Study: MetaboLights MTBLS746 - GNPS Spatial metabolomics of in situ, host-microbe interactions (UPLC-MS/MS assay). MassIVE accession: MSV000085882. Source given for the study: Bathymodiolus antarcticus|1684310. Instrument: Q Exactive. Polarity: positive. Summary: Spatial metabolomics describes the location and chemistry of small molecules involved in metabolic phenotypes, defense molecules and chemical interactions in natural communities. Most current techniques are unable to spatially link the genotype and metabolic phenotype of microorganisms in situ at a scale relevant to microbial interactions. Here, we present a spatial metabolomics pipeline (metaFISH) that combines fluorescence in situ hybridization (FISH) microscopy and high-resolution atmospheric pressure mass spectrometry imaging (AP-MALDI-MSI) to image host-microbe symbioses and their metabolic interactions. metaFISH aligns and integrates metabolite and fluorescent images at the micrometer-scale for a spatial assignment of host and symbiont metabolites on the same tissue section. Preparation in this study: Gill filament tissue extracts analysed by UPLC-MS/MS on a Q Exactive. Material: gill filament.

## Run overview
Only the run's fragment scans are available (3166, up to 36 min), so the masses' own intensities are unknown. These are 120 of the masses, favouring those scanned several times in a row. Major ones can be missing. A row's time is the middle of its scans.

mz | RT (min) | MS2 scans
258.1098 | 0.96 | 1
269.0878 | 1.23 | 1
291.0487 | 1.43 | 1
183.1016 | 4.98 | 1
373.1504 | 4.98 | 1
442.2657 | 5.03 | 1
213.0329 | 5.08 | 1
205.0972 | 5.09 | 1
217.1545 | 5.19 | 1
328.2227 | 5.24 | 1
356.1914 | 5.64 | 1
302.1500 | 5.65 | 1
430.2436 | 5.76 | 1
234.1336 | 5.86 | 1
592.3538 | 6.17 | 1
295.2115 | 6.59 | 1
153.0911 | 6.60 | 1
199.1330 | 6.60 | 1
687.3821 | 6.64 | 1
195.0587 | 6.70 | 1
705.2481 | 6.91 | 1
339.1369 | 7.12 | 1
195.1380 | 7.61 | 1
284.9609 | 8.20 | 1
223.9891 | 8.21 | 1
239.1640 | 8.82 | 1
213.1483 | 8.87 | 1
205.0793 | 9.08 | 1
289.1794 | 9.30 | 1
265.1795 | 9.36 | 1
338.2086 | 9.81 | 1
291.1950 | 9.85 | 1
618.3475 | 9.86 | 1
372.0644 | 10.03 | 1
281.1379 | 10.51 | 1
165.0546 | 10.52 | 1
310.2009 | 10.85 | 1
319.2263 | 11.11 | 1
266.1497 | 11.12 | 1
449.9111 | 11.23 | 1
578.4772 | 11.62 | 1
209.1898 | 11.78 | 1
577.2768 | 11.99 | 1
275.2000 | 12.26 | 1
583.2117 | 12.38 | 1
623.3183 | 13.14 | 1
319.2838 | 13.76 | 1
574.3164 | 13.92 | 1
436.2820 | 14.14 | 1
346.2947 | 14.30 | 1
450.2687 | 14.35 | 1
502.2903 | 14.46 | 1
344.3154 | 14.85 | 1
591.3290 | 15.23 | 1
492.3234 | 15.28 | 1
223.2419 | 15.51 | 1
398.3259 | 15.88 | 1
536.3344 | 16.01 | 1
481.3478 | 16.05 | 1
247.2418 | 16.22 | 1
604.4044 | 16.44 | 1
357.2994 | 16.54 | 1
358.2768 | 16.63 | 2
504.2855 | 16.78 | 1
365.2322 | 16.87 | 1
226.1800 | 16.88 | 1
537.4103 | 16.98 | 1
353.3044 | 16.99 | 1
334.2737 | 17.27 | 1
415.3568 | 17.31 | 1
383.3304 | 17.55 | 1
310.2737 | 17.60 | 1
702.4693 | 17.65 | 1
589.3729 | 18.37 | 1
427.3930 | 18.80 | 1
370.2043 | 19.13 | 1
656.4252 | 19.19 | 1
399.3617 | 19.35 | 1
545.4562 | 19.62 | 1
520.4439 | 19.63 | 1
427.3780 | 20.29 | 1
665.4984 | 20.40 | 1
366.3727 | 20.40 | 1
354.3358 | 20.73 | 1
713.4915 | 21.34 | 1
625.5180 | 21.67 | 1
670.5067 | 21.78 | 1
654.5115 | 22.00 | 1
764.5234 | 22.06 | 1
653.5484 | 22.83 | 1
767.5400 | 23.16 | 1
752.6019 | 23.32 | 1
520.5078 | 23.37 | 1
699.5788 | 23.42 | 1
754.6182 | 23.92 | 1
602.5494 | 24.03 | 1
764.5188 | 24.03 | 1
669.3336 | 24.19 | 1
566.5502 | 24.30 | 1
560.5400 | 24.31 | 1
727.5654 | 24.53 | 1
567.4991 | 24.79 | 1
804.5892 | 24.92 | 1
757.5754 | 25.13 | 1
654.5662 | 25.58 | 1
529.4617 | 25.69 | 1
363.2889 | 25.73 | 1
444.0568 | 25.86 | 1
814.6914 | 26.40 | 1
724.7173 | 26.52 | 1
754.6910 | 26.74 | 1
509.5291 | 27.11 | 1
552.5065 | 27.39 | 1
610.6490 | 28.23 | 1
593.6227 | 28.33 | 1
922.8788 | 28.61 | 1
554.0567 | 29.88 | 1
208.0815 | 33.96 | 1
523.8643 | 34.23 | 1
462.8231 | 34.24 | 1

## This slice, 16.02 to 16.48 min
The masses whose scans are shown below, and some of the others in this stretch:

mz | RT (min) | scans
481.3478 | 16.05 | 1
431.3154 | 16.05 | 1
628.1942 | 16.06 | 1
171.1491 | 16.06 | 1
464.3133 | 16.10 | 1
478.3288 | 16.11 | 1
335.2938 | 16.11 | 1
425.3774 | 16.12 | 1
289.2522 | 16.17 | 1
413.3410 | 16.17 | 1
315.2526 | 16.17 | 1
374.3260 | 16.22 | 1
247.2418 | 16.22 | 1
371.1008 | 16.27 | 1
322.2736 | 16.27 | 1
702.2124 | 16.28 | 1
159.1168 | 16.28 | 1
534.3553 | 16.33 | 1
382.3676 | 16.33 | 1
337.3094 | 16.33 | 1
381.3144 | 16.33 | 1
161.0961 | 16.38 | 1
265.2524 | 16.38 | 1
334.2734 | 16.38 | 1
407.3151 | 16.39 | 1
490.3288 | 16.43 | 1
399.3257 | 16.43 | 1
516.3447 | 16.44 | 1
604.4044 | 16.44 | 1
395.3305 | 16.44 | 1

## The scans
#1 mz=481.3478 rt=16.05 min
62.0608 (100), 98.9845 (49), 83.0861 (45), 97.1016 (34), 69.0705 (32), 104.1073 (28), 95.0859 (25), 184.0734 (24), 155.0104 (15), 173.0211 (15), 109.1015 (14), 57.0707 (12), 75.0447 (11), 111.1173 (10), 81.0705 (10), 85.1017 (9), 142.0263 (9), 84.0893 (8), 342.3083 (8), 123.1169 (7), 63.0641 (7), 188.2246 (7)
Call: Likely the lipid LPE O-19:1 (C24H50NO6P, [M+H]+). What was isolated is the M+1 isotope of that ion.

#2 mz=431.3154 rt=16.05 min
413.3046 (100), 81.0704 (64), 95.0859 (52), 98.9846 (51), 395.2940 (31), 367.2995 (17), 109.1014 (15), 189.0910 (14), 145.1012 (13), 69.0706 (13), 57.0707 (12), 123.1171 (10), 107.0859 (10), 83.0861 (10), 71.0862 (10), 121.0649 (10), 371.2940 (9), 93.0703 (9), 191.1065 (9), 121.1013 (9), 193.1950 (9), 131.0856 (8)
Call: Composition C27H43O4+; not identified further.
Fragment ions:
  m/z 57.0707 C4H9+
  m/z 69.0706 C5H9+
  m/z 71.0862 C5H11+
  m/z 81.0704 C6H9+
  m/z 83.0861 C6H11+
  m/z 93.0703 C7H9+
  m/z 95.0859 C7H11+
  m/z 107.0859 C8H11+
  m/z 109.1014 C8H13+
  m/z 121.0649 C8H9O+
  m/z 121.1013 C9H13+
  m/z 123.1171 C9H15+
  m/z 131.0856 C10H11+
  m/z 145.1012 C11H13+
  m/z 189.0910 C12H13O2+
  m/z 191.1065 C12H15O2+
  m/z 193.1950 C14H25+
  m/z 367.2995 C26H39O+ (CH2O2 + H2O lost)

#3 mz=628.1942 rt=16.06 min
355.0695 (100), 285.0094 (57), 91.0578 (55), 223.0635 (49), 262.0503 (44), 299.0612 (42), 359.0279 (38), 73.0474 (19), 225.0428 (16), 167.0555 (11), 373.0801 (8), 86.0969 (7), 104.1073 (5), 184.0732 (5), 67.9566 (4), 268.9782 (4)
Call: Likely siloxane background ion.

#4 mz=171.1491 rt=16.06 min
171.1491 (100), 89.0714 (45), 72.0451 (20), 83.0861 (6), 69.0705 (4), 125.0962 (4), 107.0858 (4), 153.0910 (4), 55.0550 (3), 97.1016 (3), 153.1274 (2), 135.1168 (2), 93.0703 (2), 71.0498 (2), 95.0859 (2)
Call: [M+H]+ of C9H18N2O; a weak lead is 3-Cyclohexyl-1,1-dimethylurea, CN(C)C(=O)NC1CCCCC1 or something close to it.
Fragment ions:
  m/z 55.0550 C4H7+ (C5H12N2O lost)
  m/z 69.0705 C5H9+ (C4H10N2O lost)
  m/z 71.0498 C4H7O+ (C5H12N2 lost)
  m/z 72.0451 C3H6NO+ (C6H13N lost)
  m/z 83.0861 C6H11+ (C3H8N2O lost)
  m/z 89.0714 C3H9N2O+ (C6H10 lost)
  m/z 93.0703 C7H9+
  m/z 95.0859 C7H11+ (C2H8N2O lost)
  m/z 97.1016 C7H13+ (C2H6N2O lost)
  m/z 107.0858 C8H11+
  m/z 125.0962 C8H13O+ (CH6N2 lost)
  m/z 171.1491 C9H19N2O+ (precursor)
Chance of each structure for C9H18N2O [M+H]+:
  3-Cyclohexyl-1,1-dimethylurea, CN(C)C(=O)NC1CCCCC1 (30%)
  something else (70%)

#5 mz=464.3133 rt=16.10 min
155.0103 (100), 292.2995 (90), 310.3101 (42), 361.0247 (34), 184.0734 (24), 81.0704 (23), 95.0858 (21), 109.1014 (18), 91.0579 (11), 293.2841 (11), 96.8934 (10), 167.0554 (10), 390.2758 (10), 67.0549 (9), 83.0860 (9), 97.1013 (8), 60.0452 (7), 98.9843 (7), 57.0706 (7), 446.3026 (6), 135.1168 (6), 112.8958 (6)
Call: A weak lead: LPE O-18:2, C23H46NO6P, [M+H]+.

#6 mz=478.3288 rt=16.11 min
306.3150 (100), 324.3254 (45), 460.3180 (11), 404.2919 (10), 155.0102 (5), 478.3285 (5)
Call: Composition C24H49NO6P+; not identified further.

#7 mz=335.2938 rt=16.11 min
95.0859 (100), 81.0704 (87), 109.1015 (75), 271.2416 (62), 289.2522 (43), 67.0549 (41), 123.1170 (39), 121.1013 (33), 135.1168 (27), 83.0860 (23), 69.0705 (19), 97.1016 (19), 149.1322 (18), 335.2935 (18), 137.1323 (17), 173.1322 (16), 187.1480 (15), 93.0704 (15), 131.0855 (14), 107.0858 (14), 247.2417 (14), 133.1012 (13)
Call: Composition C22H39O2+; not identified further.
Fragment ions:
  m/z 67.0549 C5H7+
  m/z 69.0705 C5H9+
  m/z 81.0704 C6H9+
  m/z 83.0860 C6H11+
  m/z 93.0704 C7H9+
  m/z 95.0859 C7H11+
  m/z 97.1016 C7H13+
  m/z 107.0858 C8H11+
  m/z 109.1015 C8H13+
  m/z 121.1013 C9H13+
  m/z 123.1170 C9H15+
  m/z 131.0855 C10H11+
  m/z 133.1012 C10H13+
  m/z 135.1168 C10H15+
  m/z 137.1323 C10H17+ (C12H22O2 lost)
  m/z 149.1322 C11H17+ (C11H22O2 lost)
  m/z 173.1322 C13H17+
  m/z 247.2417 C18H31+ (C4H8O2 lost)
  m/z 335.2935 C22H39O2+ (precursor)

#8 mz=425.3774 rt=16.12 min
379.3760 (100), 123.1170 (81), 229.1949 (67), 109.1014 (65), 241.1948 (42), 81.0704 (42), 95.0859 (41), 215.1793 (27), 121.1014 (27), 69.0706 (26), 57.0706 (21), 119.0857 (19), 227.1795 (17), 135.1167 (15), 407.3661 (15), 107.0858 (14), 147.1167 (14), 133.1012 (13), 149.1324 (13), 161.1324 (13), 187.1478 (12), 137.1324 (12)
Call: Composition C30H49O+; not identified further. Likely class: Prenol lipids.
Fragment ions:
  m/z 57.0706 C4H9+
  m/z 69.0706 C5H9+
  m/z 81.0704 C6H9+
  m/z 95.0859 C7H11+
  m/z 107.0858 C8H11+
  m/z 109.1014 C8H13+
  m/z 119.0857 C9H11+
  m/z 121.1014 C9H13+
  m/z 123.1170 C9H15+
  m/z 133.1012 C10H13+
  m/z 135.1167 C10H15+
  m/z 137.1324 C10H17+
  m/z 147.1167 C11H15+
  m/z 149.1324 C11H17+
  m/z 161.1324 C12H17+
  m/z 187.1478 C14H19+
  m/z 215.1793 C16H23+
  m/z 227.1795 C17H23+ (C13H26O lost)
  m/z 229.1949 C17H25+ (C13H24O lost)
  m/z 241.1948 C18H25+ (C12H24O lost)

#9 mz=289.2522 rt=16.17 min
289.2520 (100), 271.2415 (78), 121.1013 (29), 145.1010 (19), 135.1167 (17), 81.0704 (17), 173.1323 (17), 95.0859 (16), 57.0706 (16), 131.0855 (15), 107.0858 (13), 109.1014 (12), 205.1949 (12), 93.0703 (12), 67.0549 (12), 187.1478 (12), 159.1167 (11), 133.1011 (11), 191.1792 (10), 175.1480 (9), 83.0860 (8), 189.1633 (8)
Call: Composition C20H33O+; not identified further. Likely class: Fatty Acyls.
Fragment ions:
  m/z 57.0706 C4H9+
  m/z 67.0549 C5H7+
  m/z 81.0704 C6H9+
  m/z 83.0860 C6H11+
  m/z 93.0703 C7H9+ (C13H24O lost)
  m/z 95.0859 C7H11+ (C13H22O lost)
  m/z 107.0858 C8H11+ (C12H22O lost)
  m/z 109.1014 C8H13+ (C12H20O lost)
  m/z 121.1013 C9H13+ (C11H20O lost)
  m/z 131.0855 C10H11+ (C10H22O lost)
  m/z 133.1011 C10H13+ (C10H20O lost)
  m/z 135.1167 C10H15+ (C10H18O lost)
  m/z 145.1010 C11H13+ (C9H20O lost)
  m/z 159.1167 C12H15+ (C8H18O lost)
  m/z 173.1323 C13H17+ (C7H16O lost)
  m/z 175.1480 C13H19+ (C7H14O lost)
  m/z 187.1478 C14H19+ (C6H14O lost)
  m/z 189.1633 C14H21+ (C6H12O lost)
  m/z 191.1792 C14H23+ (C6H10O lost)
  m/z 205.1949 C15H25+ (C5H8O lost)
  m/z 289.2520 C20H33O+ (precursor)

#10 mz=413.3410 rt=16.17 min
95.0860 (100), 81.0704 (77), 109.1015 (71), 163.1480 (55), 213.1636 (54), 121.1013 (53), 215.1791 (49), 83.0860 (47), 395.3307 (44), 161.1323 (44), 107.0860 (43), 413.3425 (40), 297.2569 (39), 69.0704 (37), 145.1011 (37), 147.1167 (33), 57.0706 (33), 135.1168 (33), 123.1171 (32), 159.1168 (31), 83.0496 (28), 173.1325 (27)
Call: Best ion formula, uncertain: C28H45O2+.
Fragment ions:
  m/z 57.0706 C4H9+
  m/z 69.0704 C5H9+
  m/z 81.0704 C6H9+
  m/z 83.0496 C5H7O+
  m/z 83.0860 C6H11+
  m/z 95.0860 C7H11+
  m/z 107.0860 C8H11+
  m/z 109.1015 C8H13+
  m/z 121.1013 C9H13+
  m/z 123.1171 C9H15+
  m/z 135.1168 C10H15+
  m/z 145.1011 C11H13+
  m/z 147.1167 C11H15+
  m/z 159.1168 C12H15+
  m/z 161.1323 C12H17+
  m/z 163.1480 C12H19+
  m/z 173.1325 C13H17+
  m/z 213.1636 C16H21+
  m/z 215.1791 C16H23+ (C12H22O2 lost)
  m/z 395.3307 C28H43O+ (H2O lost)
  m/z 413.3425 C28H45O2+ (precursor)

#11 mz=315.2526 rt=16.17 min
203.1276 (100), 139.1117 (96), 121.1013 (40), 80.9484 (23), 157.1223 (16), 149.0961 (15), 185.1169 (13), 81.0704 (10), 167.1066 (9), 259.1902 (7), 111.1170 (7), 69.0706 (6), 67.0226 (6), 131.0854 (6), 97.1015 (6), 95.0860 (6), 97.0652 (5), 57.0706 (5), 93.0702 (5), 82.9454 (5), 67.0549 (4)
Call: Likely formula C18H34O4 ([M+H]+, ion C18H35O4+). Likely class: Fatty Acyls.
Fragment ions:
  m/z 57.0706 C4H9+
  m/z 67.0549 C5H7+
  m/z 69.0706 C5H9+
  m/z 81.0704 C6H9+
  m/z 93.0702 C7H9+
  m/z 95.0860 C7H11+
  m/z 97.0652 C6H9O+
  m/z 97.1015 C7H13+
  m/z 111.1170 C8H15+
  m/z 121.1013 C9H13+
  m/z 131.0854 C10H11+
  m/z 139.1117 C9H15O+ (C9H20O3 lost)
  m/z 149.0961 C10H13O+
  m/z 157.1223 C9H17O2+ (C9H18O2 lost)
  m/z 167.1066 C10H15O2+
  m/z 185.1169 C10H17O3+ (C8H18O lost)
  m/z 203.1276 C10H19O4+ (C8H16 lost)
  m/z 259.1902 C14H27O4+ (C4H8 lost)
Chance of each structure for C18H34O4 [M+H]+:
  Dibutyl sebacate, CCCCOC(=O)CCCCCCCCC(=O)OCCCC (27%)
  bis(2-methylpropyl) decanedioate, CC(C)COC(=O)CCCCCCCCC(=O)OCC(C)C (6%)
  1-O-butyl 10-O-(2-methylpropyl) decanedioate, CCCCOC(=O)CCCCCCCCC(=O)OCC(C)C (3%)
  something else (64%)

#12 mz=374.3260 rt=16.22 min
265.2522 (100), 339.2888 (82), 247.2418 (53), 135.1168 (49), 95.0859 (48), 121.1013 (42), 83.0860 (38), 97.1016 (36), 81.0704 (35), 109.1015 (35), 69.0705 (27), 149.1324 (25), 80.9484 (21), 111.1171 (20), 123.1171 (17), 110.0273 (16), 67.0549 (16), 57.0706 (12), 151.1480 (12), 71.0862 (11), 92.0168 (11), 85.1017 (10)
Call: Likely formula C21H40O4 ([M+NH4]+, ion C21H44NO4+). Likely class: Glycerolipids.
Fragment ions:
  m/z 57.0706 C4H9+
  m/z 67.0549 C5H7+
  m/z 69.0705 C5H9+
  m/z 71.0862 C5H11+
  m/z 81.0704 C6H9+
  m/z 83.0860 C6H11+
  m/z 85.1017 C6H13+
  m/z 95.0859 C7H11+
  m/z 97.1016 C7H13+
  m/z 109.1015 C8H13+
  m/z 111.1171 C8H15+
  m/z 121.1013 C9H13+
  m/z 123.1171 C9H15+
  m/z 135.1168 C10H15+
  m/z 149.1324 C11H17+
  m/z 151.1480 C11H19+
  m/z 247.2418 C18H31+
  m/z 265.2522 C18H33O+

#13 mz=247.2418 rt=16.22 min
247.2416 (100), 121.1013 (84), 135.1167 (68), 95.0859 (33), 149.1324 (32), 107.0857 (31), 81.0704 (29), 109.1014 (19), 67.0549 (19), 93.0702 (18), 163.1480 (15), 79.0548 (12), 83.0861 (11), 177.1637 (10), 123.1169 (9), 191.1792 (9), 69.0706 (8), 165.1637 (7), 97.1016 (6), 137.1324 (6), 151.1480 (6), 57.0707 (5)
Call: Composition C18H31+; not identified further.
Fragment ions:
  m/z 57.0707 C4H9+ (C14H22 lost)
  m/z 67.0549 C5H7+ (C13H24 lost)
  m/z 69.0706 C5H9+ (C13H22 lost)
  m/z 79.0548 C6H7+ (C12H24 lost)
  m/z 81.0704 C6H9+ (C12H22 lost)
  m/z 83.0861 C6H11+ (C12H20 lost)
  m/z 93.0702 C7H9+ (C11H22 lost)
  m/z 95.0859 C7H11+ (C11H20 lost)
  m/z 97.1016 C7H13+ (C11H18 lost)
  m/z 107.0857 C8H11+ (C10H20 lost)
  m/z 109.1014 C8H13+ (C10H18 lost)
  m/z 121.1013 C9H13+ (C9H18 lost)
  m/z 123.1169 C9H15+ (C9H16 lost)
  m/z 135.1167 C10H15+ (C8H16 lost)
  m/z 137.1324 C10H17+ (C8H14 lost)
  m/z 149.1324 C11H17+ (C7H14 lost)
  m/z 151.1480 C11H19+ (C7H12 lost)
  m/z 163.1480 C12H19+ (C6H12 lost)
  m/z 165.1637 C12H21+ (C6H10 lost)
  m/z 177.1637 C13H21+ (C5H10 lost)
  m/z 191.1792 C14H23+ (C4H8 lost)
  m/z 247.2416 C18H31+ (precursor)

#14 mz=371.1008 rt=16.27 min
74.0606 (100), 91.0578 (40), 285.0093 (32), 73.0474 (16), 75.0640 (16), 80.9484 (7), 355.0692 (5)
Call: Likely metal adduct ion.

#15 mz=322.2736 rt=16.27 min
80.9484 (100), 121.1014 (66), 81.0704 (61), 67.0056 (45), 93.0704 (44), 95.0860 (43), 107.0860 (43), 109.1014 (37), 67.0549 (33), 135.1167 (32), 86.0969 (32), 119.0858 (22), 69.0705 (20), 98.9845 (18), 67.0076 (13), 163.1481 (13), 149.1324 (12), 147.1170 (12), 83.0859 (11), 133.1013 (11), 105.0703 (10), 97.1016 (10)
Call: Composition C20H36NO2+; not identified further.
Fragment ions:
  m/z 67.0549 C5H7+
  m/z 69.0705 C5H9+
  m/z 81.0704 C6H9+
  m/z 83.0859 C6H11+
  m/z 93.0704 C7H9+
  m/z 95.0860 C7H11+
  m/z 97.1016 C7H13+
  m/z 105.0703 C8H9+
  m/z 107.0860 C8H11+
  m/z 109.1014 C8H13+
  m/z 119.0858 C9H11+
  m/z 121.1014 C9H13+
  m/z 133.1013 C10H13+ (C10H23NO2 lost)
  m/z 135.1167 C10H15+ (C10H21NO2 lost)
  m/z 147.1170 C11H15+ (C9H21NO2 lost)
  m/z 149.1324 C11H17+ (C9H19NO2 lost)
  m/z 163.1481 C12H19+ (C8H17NO2 lost)

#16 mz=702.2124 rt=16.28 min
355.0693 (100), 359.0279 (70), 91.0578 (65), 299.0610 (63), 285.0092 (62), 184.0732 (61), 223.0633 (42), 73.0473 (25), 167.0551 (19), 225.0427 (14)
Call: Likely siloxane background ion.

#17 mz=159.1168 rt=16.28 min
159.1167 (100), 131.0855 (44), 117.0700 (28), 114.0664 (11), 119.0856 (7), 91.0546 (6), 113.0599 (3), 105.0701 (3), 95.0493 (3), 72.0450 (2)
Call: Composition C12H15+; not identified further.
Fragment ions:
  m/z 91.0546 C7H7+ (C5H8 lost)
  m/z 105.0701 C8H9+ (C4H6 lost)
  m/z 117.0700 C9H9+ (C3H6 lost)
  m/z 119.0856 C9H11+ (C3H4 lost)
  m/z 131.0855 C10H11+ (C2H4 lost)
  m/z 159.1167 C12H15+ (precursor)

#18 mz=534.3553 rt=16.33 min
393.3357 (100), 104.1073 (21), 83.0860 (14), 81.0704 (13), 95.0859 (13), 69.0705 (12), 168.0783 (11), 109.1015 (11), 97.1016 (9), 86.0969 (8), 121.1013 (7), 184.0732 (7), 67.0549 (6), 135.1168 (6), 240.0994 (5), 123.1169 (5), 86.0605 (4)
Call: Composition C27H53NO7P+; not identified further.

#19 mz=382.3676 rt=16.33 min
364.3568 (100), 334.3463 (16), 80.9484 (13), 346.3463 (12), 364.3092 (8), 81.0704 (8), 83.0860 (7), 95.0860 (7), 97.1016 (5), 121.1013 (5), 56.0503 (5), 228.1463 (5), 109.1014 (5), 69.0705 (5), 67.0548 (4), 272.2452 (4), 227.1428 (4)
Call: Composition C24H48NO2+; not identified further.

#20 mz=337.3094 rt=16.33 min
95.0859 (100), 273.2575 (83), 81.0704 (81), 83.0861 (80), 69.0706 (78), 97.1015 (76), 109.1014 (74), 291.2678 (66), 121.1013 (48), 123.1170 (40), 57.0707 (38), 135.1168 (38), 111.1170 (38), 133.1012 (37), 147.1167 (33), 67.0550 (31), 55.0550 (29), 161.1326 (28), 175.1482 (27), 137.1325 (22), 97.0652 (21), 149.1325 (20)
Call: Likely formula C22H40O2 ([M+H]+, ion C22H41O2+).
Fragment ions:
  m/z 55.0550 C4H7+
  m/z 57.0707 C4H9+
  m/z 67.0550 C5H7+
  m/z 69.0706 C5H9+
  m/z 81.0704 C6H9+
  m/z 83.0861 C6H11+
  m/z 95.0859 C7H11+
  m/z 97.0652 C6H9O+
  m/z 97.1015 C7H13+
  m/z 109.1014 C8H13+
  m/z 111.1170 C8H15+
  m/z 121.1013 C9H13+
  m/z 123.1170 C9H15+
  m/z 133.1012 C10H13+
  m/z 135.1168 C10H15+
  m/z 137.1325 C10H17+
  m/z 147.1167 C11H15+
  m/z 149.1325 C11H17+ (C11H24O2 lost)
  m/z 161.1326 C12H17+
  m/z 175.1482 C13H19+
  m/z 273.2575 C20H33+
Chance of each structure for C22H40O2 [M+H]+:
  1-oxacyclotricos-14-en-2-one, O=C1CCCCCCCCCCCC=CCCCCCCCCO1 (9%)
  something else (91%)

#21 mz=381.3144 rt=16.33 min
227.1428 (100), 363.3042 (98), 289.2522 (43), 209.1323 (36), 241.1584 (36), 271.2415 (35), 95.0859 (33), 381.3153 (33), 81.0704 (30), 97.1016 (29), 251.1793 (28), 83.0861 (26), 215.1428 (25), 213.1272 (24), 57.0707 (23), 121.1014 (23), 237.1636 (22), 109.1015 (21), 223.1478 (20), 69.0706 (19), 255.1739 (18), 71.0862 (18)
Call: Composition C27H41O+; not identified further.
Fragment ions:
  m/z 57.0707 C4H9+
  m/z 69.0706 C5H9+
  m/z 71.0862 C5H11+
  m/z 81.0704 C6H9+
  m/z 83.0861 C6H11+
  m/z 95.0859 C7H11+
  m/z 97.1016 C7H13+
  m/z 109.1015 C8H13+
  m/z 121.1014 C9H13+
  m/z 209.1323 C16H17+ (C11H24O lost)
  m/z 213.1272 C15H17O+ (C12H24 lost)
  m/z 215.1428 C15H19O+ (C12H22 lost)
  m/z 223.1478 C17H19+ (C10H22O lost)
  m/z 227.1428 C16H19O+ (C11H22 lost)
  m/z 237.1636 C18H21+ (C9H20O lost)
  m/z 241.1584 C17H21O+ (C10H20 lost)
  m/z 251.1793 C19H23+ (C8H18O lost)
  m/z 381.3153 C27H41O+ (precursor)

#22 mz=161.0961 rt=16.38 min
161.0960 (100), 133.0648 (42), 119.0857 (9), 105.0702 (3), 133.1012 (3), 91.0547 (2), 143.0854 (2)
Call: Composition C11H13O+; not identified further.
Fragment ions:
  m/z 91.0547 C7H7+ (C4H6O lost)
  m/z 105.0702 C8H9+ (C3H4O lost)
  m/z 119.0857 C9H11+ (C2H2O lost)
  m/z 133.0648 C9H9O+ (C2H4 lost)
  m/z 133.1012 C10H13+ (CO lost)
  m/z 143.0854 C11H11+ (H2O lost)
  m/z 161.0960 C11H13O+ (precursor)

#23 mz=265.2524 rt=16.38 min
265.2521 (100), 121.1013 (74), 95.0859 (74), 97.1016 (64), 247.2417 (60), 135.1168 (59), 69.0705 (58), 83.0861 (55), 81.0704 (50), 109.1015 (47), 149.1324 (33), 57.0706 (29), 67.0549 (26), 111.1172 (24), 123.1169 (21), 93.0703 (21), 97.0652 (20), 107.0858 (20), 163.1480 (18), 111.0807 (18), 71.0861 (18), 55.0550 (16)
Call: FA 18:1, C18H34O2, [M+H-H2O]+ (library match).
Fragment ions:
  m/z 55.0550 C4H7+
  m/z 57.0706 C4H9+
  m/z 67.0549 C5H7+ (C13H26O lost)
  m/z 69.0705 C5H9+ (C13H24O lost)
  m/z 71.0861 C5H11+ (C13H22O lost)
  m/z 81.0704 C6H9+ (C12H24O lost)
  m/z 83.0861 C6H11+ (C12H22O lost)
  m/z 93.0703 C7H9+ (C11H24O lost)
  m/z 95.0859 C7H11+ (C11H22O lost)
  m/z 97.0652 C6H9O+ (C12H24 lost)
  m/z 97.1016 C7H13+ (C11H20O lost)
  m/z 107.0858 C8H11+ (C10H22O lost)
  m/z 109.1015 C8H13+ (C10H20O lost)
  m/z 111.0807 C7H11O+ (C11H22 lost)
  m/z 111.1172 C8H15+ (C10H18O lost)
  m/z 121.1013 C9H13+ (C9H20O lost)
  m/z 123.1169 C9H15+ (C9H18O lost)
  m/z 135.1168 C10H15+ (C8H18O lost)
  m/z 149.1324 C11H17+ (C7H16O lost)
  m/z 163.1480 C12H19+ (C6H14O lost)
  m/z 247.2417 C18H31+ (H2O lost)
  m/z 265.2521 C18H33O+ (precursor)

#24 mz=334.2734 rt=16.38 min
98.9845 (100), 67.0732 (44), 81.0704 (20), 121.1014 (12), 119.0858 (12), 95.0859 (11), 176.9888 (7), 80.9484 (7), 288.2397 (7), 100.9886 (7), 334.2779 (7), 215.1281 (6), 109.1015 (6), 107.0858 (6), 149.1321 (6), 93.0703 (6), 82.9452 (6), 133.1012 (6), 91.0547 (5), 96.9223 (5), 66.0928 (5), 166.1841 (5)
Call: Best ion formula, uncertain: C21H36NO2+. Some main peaks are unassigned, so the spectrum may be mixed.

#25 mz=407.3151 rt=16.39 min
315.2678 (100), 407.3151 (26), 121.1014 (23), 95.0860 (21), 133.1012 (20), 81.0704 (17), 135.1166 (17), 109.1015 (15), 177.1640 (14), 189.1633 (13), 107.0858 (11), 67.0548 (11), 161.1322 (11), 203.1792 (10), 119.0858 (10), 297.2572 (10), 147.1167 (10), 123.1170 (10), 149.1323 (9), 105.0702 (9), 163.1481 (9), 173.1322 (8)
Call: Composition C25H43O4+; not identified further.
Fragment ions:
  m/z 67.0548 C5H7+
  m/z 81.0704 C6H9+
  m/z 95.0860 C7H11+
  m/z 105.0702 C8H9+
  m/z 107.0858 C8H11+
  m/z 109.1015 C8H13+
  m/z 119.0858 C9H11+
  m/z 121.1014 C9H13+
  m/z 123.1170 C9H15+
  m/z 133.1012 C10H13+
  m/z 135.1166 C10H15+
  m/z 147.1167 C11H15+
  m/z 149.1323 C11H17+
  m/z 161.1322 C12H17+
  m/z 163.1481 C12H19+
  m/z 173.1322 C13H17+
  m/z 177.1640 C13H21+
  m/z 189.1633 C14H21+
  m/z 203.1792 C15H23+
  m/z 407.3151 C25H43O4+ (precursor)

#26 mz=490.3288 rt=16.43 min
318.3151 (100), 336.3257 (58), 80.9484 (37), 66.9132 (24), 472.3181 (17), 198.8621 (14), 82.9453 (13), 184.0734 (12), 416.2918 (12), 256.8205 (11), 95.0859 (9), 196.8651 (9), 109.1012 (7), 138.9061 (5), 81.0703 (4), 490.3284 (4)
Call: Best ion formula, uncertain: C25H49NO6P+.

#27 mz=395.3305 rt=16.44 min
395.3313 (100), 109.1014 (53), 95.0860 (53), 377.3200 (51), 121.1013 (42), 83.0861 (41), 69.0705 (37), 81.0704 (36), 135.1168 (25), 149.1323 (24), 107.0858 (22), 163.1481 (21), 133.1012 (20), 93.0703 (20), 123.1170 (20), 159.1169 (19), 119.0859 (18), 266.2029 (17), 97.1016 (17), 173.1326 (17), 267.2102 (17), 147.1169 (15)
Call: Composition C28H43O+; not identified further.
Fragment ions:
  m/z 69.0705 C5H9+
  m/z 81.0704 C6H9+
  m/z 83.0861 C6H11+
  m/z 93.0703 C7H9+
  m/z 95.0860 C7H11+
  m/z 97.1016 C7H13+
  m/z 107.0858 C8H11+
  m/z 109.1014 C8H13+
  m/z 119.0859 C9H11+
  m/z 121.1013 C9H13+
  m/z 123.1170 C9H15+
  m/z 133.1012 C10H13+
  m/z 135.1168 C10H15+
  m/z 147.1169 C11H15+
  m/z 149.1323 C11H17+
  m/z 159.1169 C12H15+
  m/z 163.1481 C12H19+
  m/z 173.1326 C13H17+
  m/z 266.2029 C20H26+•
  m/z 377.3200 C28H41+ (H2O lost)
  m/z 395.3313 C28H43O+ (precursor)
Chance of each structure:
  ergosta-5,7,22,24(28)-tetraen-3beta-ol, C=C(C=CC(C)C1CCC2C3=CC=C4CC(O)CCC4(C)C3CCC21C)C(C)C as [M+H]+ (4%)
  C=C(C)C(C)(O)C=CC(C)C1CCC2C(=CC=C3CC(O)CCC3C)CCCC21C as [M+H-H2O]+ (4%)
  C=C1CCC(O)CC1=CC=C1CCCC2(C)C1CCC2C(C)CC=C(C)C(C)(C)O as [M+H-H2O]+ (4%)
  something else (88%)

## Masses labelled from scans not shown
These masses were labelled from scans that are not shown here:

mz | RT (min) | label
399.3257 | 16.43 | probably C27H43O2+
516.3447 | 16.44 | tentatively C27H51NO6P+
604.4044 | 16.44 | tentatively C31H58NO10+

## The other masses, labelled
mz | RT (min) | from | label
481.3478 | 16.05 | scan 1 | perhaps an isotope peak of C24H51NO6P+
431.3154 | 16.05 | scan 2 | C27H43O4+
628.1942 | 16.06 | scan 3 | probably a siloxane background ion
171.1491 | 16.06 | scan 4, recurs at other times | tentatively 3-Cyclohexyl-1,1-dimethylurea or an isomer, C9H18N2O [M+H]+ (perhaps background, or a peak's tail)
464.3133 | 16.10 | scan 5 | tentatively LPE O-18:2, C23H46NO6P [M+H]+
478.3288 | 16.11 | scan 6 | probably C24H49NO6P+
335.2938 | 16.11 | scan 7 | C22H39O2+
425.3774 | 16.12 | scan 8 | C30H49O+
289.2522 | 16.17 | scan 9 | C20H33O+
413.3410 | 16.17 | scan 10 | tentatively C28H45O2+
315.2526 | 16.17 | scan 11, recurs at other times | probably C18H34O4 [M+H]+ (perhaps background, or a peak's tail)
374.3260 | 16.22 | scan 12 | probably C21H40O4 [M+NH4]+
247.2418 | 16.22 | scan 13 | C18H31+
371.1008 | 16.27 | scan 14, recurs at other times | probably a metal adduct ion (perhaps background, or a peak's tail)
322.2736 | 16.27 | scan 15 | C20H36NO2+
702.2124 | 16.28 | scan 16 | probably a siloxane background ion
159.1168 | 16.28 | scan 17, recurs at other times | C12H15+ (perhaps background, or a peak's tail)
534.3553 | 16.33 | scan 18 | probably C27H53NO7P+
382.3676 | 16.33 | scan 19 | probably C24H48NO2+
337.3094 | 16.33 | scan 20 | probably C22H40O2 [M+H]+
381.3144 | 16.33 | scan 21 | C27H41O+
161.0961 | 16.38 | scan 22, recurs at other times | C11H13O+ (perhaps background, or a peak's tail)
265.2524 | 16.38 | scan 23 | putatively FA 18:1, C18H34O2 [M+H-H2O]+
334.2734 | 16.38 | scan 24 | tentatively C21H36NO2+ (the spectrum may be mixed)
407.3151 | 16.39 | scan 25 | C25H43O4+
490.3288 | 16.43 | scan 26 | tentatively C25H49NO6P+
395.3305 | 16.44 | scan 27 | C28H43O+